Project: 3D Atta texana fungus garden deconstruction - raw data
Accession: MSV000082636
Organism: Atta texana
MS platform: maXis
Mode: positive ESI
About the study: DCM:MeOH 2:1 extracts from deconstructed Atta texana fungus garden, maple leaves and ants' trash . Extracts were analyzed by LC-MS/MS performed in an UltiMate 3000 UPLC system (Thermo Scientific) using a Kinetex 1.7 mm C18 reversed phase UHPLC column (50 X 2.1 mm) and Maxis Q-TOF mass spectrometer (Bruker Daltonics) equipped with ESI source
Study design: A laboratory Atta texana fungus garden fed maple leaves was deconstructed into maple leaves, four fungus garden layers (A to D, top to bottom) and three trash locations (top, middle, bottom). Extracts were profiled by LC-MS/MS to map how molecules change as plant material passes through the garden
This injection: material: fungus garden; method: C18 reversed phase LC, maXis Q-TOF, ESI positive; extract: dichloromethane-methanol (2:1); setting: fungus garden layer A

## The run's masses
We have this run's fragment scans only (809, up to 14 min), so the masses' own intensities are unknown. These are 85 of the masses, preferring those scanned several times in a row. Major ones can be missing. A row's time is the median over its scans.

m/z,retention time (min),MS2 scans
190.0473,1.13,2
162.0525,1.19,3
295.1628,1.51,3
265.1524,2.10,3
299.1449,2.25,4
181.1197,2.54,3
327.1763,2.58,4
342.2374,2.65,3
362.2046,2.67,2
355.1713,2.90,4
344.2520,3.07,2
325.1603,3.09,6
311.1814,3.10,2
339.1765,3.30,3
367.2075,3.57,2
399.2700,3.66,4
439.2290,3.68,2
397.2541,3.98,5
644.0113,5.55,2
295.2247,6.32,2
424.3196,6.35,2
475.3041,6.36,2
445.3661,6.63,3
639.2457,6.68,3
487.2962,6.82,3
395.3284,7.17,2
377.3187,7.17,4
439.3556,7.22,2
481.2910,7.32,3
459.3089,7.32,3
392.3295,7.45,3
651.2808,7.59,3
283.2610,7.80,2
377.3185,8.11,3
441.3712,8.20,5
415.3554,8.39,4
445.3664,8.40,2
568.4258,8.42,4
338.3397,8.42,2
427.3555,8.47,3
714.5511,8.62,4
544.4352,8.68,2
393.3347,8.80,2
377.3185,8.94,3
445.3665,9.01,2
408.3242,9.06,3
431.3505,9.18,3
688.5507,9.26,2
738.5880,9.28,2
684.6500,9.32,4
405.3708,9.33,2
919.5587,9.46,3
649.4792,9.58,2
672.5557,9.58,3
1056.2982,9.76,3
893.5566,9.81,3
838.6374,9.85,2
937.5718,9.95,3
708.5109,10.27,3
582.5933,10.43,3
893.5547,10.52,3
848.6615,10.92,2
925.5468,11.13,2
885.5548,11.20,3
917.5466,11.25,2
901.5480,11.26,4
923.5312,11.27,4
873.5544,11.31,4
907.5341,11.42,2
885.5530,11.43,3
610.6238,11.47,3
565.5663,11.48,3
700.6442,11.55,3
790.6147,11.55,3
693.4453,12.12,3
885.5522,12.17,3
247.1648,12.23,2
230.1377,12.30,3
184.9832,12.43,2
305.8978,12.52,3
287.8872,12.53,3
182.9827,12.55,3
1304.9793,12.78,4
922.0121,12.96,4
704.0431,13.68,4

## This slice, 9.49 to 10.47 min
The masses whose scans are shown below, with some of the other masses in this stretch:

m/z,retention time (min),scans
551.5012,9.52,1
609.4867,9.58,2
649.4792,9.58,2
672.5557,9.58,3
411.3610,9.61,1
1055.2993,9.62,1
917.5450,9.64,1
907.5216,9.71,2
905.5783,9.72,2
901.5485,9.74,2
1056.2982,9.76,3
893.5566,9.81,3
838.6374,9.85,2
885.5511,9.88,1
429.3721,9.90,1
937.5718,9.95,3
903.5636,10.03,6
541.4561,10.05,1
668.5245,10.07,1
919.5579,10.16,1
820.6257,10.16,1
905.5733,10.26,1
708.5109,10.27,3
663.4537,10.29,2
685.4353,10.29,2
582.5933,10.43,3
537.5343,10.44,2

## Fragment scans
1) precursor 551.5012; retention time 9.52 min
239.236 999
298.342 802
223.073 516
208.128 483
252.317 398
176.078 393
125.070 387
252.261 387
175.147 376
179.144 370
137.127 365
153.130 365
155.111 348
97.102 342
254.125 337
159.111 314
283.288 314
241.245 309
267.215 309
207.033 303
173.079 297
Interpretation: Ion formula probably C35H67O4+. This scan alone may not settle the call.

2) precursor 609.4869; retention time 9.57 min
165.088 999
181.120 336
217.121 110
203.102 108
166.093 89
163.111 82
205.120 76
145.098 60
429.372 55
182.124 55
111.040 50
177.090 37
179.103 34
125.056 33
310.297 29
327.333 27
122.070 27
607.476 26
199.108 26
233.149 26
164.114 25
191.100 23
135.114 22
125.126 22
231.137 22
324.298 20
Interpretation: The ion is C40H65O4+. This scan alone may not settle the call. Some main peaks are unassigned, so the spectrum may be mixed.

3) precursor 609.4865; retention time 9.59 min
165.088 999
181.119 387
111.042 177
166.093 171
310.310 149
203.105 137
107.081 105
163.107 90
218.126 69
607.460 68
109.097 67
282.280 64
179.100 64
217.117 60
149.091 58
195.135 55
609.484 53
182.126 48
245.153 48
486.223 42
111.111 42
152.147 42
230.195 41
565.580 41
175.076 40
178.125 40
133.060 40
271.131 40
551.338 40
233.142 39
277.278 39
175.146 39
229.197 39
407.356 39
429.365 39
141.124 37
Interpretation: Ion formula probably C40H65O4+. This scan alone may not settle the call. Some main peaks are unassigned, so the spectrum may be mixed.

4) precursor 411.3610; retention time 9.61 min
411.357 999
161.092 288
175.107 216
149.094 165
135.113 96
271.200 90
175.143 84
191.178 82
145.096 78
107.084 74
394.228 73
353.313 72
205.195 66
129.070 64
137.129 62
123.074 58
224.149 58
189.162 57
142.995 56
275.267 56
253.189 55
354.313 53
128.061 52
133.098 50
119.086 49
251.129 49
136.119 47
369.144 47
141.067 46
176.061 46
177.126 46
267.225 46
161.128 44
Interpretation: Fragments with one fitting formula: 161.092 C6H13N2O3+, 145.096 C6H13N2O2+, 129.070 C10H9+, 119.086 C9H11+.

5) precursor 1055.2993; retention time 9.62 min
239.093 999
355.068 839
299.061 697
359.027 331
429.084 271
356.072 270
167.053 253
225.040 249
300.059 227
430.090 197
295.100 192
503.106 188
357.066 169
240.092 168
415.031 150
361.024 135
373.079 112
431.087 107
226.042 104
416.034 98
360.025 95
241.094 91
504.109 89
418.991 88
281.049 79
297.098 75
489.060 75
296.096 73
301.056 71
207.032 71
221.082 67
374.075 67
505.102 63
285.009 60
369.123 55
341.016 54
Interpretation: Reads as siloxane background ion.

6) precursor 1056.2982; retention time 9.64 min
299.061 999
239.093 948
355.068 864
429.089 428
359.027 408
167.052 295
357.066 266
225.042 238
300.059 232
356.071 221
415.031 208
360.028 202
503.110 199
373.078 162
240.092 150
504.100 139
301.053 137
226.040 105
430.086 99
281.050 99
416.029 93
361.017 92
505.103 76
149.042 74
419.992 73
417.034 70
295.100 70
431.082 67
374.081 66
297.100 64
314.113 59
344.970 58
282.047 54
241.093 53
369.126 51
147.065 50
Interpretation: Reads as siloxane background ion.

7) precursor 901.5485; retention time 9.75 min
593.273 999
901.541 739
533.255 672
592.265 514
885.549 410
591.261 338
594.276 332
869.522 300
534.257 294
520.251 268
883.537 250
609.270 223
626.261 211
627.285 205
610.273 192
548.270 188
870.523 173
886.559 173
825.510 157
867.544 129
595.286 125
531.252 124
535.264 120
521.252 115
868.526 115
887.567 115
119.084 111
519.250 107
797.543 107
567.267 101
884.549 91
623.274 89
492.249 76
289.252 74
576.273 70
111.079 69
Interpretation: Ion formula probably C55H73N4O7+. This ion alone may not settle the call.
Peak assignments: 901.541 C55H73N4O7+ precursor; 883.537 C55H71N4O6+; 869.522 C54H69N4O6+; 627.285 C40H39N2O5+; 623.274 C37H39N2O7+; 610.273 C41H38O5+•; 609.270 C35H37N4O6+; 595.286 C41H39O4+; 593.273 C35H37N4O5+; 592.265 C35H36N4O5+•; 591.261 C35H35N4O5+; 576.273 C37H38NO5+; 548.270 C40H36O2+•; 535.264 C39H35O2+; 531.252 C36H35O4+; 520.251 C37H32N2O+•; 492.249 C28H34N3O5+; 289.252 C20H33O+

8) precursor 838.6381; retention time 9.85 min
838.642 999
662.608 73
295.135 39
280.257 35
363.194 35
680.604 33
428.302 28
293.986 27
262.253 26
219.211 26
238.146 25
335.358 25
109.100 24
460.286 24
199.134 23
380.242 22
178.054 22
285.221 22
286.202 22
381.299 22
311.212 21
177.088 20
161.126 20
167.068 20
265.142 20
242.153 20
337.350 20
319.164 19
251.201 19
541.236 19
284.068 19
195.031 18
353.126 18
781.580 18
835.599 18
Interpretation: Probably HexCer 40:1;O4, C46H89NO10, as [M+Na]+. This ion alone may not settle the call.
Peak assignments: 838.642 C46H89NNaO10+ precursor; 781.580 C43H82NaO10+; 428.302 C23H42NO6+; 286.202 C15H28NO4+; 285.221 C20H29O+; 265.142 C15H21O4+; 262.253 C18H32N+; 251.201 C16H27O2+; 242.153 C16H20NO+; 219.211 C16H27+; 199.134 C11H19O3+; 177.088 C9H14NaO2+; 167.068 C7H12NaO3+

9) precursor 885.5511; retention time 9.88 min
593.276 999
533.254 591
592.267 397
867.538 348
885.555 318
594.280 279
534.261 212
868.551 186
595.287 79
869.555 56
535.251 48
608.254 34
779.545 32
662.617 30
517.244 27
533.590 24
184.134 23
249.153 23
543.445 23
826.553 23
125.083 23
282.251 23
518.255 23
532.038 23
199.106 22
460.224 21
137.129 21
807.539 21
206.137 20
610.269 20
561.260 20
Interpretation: Ion formula probably C55H73N4O6+. This ion alone may not settle the call.
Peak assignments: 885.555 C55H73N4O6+ precursor; 868.551 C55H72N4O5+•; 867.538 C55H71N4O5+; 595.287 C41H39O4+; 593.276 C35H37N4O5+; 592.267 C37H38NO6+; 533.254 C33H33N4O3+

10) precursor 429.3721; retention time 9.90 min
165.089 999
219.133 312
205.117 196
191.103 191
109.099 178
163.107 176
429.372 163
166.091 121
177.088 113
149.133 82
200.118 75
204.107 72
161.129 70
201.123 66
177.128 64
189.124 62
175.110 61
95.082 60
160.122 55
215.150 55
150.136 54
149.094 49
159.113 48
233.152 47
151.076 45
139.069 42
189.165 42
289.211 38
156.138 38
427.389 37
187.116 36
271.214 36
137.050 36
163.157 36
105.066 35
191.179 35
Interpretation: The ion is C29H49O2+. Some main peaks are unassigned, so the spectrum may be mixed.

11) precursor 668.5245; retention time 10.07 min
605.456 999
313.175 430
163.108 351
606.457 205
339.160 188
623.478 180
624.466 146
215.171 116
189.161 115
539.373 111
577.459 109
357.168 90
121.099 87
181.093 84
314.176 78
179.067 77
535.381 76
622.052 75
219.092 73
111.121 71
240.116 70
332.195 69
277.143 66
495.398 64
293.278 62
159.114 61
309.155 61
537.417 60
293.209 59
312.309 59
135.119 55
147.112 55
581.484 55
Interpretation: Fragments with one fitting formula: 163.108 C6H15N2O3+, 147.112 C6H15N2O2+.

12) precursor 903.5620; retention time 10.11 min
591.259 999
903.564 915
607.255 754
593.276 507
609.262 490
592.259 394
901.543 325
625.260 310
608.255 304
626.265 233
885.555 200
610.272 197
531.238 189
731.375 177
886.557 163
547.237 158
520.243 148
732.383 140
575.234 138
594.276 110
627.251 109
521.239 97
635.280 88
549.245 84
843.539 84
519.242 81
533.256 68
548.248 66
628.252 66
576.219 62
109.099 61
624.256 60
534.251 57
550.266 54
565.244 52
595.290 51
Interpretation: Likely formula C55H74N4O7 ([M+H]+, ion C55H75N4O7+).
Peak assignments: 903.564 C55H75N4O7+ precursor; 886.557 C55H74N4O6+•; 885.555 C55H73N4O6+; 843.539 C53H71N4O5+; 609.262 C36H37N2O7+; 607.255 C35H35N4O6+; 595.290 C35H39N4O5+; 593.276 C35H37N4O5+; 592.259 C36H36N2O6+•; 591.259 C35H35N4O5+; 565.244 C33H33N4O5+; 547.237 C35H33NO5+•; 521.239 C28H33N4O6+; 520.243 C29H34N3O6+
Ranked candidates for C55H74N4O7 [M+H]+: 0.09 C=Cc1c(C)c2cc3nc(c4c5nc(cc6[nH]c(cc1[nH]2)c(C)c6CC)C(C)=C5C(=O)OC4(O)C(=O)OC)C(CCC(=O)OCC=C(C)CCCC(C)CCCC(C)CCCC(C)C)C3C; 0.06 CCC1=C(C)C2=NC1=CC1=C(C)C3=C(O)C(O)(C(=O)OC)C(=C4NC(=CC5=NC(=C2)C(C(C)=O)=C5C)C(C)C4CCC(=O)OCC=C(C)CCCC(C)CCCC(C)CCCC(C)C)C3=N1; 0.85 not listed

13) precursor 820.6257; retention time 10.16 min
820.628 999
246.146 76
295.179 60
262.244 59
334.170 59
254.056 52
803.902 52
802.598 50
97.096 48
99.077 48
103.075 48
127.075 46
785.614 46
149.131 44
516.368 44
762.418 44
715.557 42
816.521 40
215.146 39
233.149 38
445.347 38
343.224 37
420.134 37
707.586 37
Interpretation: Probably HexCer 40:2;O3, C46H87NO9, as [M+Na]+. This ion alone may not settle the call.
Peak assignments: 820.628 C46H87NNaO9+ precursor; 516.368 C29H51NNaO5+; 445.347 C32H45O+; 343.224 C20H32NaO3+; 295.179 C16H25NO4+•; 246.146 C13H21NNaO2+; 127.075 C7H11O2+; 103.075 C5H11O2+

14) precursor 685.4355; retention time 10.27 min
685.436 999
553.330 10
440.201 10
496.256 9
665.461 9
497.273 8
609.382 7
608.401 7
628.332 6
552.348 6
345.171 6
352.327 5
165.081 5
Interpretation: Ion formula probably C42H63NaO4P+. This ion alone may not settle the call.

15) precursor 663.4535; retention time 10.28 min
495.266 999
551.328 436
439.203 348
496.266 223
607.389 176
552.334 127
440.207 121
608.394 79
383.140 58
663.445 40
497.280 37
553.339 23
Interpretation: Neutral formula C42H63O4P ([M+H]+); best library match Tris(2,4-di-tert-butylphenyl)phosphate, SMILES CC(C)(C)c1ccc(OP(=O)(Oc2ccc(C(C)(C)C)cc2C(C)(C)C)Oc2ccc(C(C)(C)C)cc2C(C)(C)C)c(C(C)(C)C)c1.
Peak assignments: 607.389 C38H56O4P+; 552.334 C34H49O4P+•; 551.328 C34H48O4P+; 495.266 C30H40O4P+; 439.203 C26H32O4P+; 383.140 C22H24O4P+

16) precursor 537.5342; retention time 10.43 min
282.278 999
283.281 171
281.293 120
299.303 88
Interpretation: Formula candidates: C34H69N2O2+, score 0.32.

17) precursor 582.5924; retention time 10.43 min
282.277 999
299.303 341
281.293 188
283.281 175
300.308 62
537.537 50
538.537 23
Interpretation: Ion formula probably C36H76N3O2+. This scan alone may not settle the call.

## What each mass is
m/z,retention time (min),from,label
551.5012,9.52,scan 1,tentatively C35H67O4+
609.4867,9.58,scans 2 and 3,probably C40H65O4+ (the spectrum may be mixed)
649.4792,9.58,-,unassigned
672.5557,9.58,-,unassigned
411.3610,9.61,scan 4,unassigned
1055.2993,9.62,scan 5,probably a siloxane background ion
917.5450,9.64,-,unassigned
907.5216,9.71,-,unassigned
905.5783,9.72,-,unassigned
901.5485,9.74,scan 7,tentatively C55H73N4O7+
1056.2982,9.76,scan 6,probably a siloxane background ion
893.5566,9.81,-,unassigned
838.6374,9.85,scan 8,"likely HexCer 40:1;O4, C46H89NO10 [M+Na]+"
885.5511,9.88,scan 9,tentatively C55H73N4O6+
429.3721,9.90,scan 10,probably C29H49O2+ (the spectrum may be mixed)
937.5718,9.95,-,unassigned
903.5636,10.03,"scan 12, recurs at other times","probably C55H74N4O7 [M+H]+ (perhaps background, or a peak's tail)"
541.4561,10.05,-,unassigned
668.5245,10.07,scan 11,unassigned
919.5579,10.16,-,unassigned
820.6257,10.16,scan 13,"likely HexCer 40:2;O3, C46H87NO9 [M+Na]+"
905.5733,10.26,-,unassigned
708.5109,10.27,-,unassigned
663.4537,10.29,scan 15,"putatively Tris(2,4-di-tert-butylphenyl)phosphate, C42H63O4P [M+H]+, usually a lab contaminant"
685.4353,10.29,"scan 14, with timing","probably [M+Na]+ of the molecule that gives 663.4537 (putatively Tris(2,4-di-tert-butylphenyl)phosphate), usually a lab contaminant"
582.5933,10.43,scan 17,tentatively C36H76N3O2+
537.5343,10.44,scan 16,unassigned

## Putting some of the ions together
- At 10.29 min, 2 masses probably come from one molecule, putatively Tris(2,4-di-tert-butylphenyl)phosphate (C42H63O4P), usually a lab contaminant: 663.4537 [M+H]+ and 685.4353 [M+Na]+.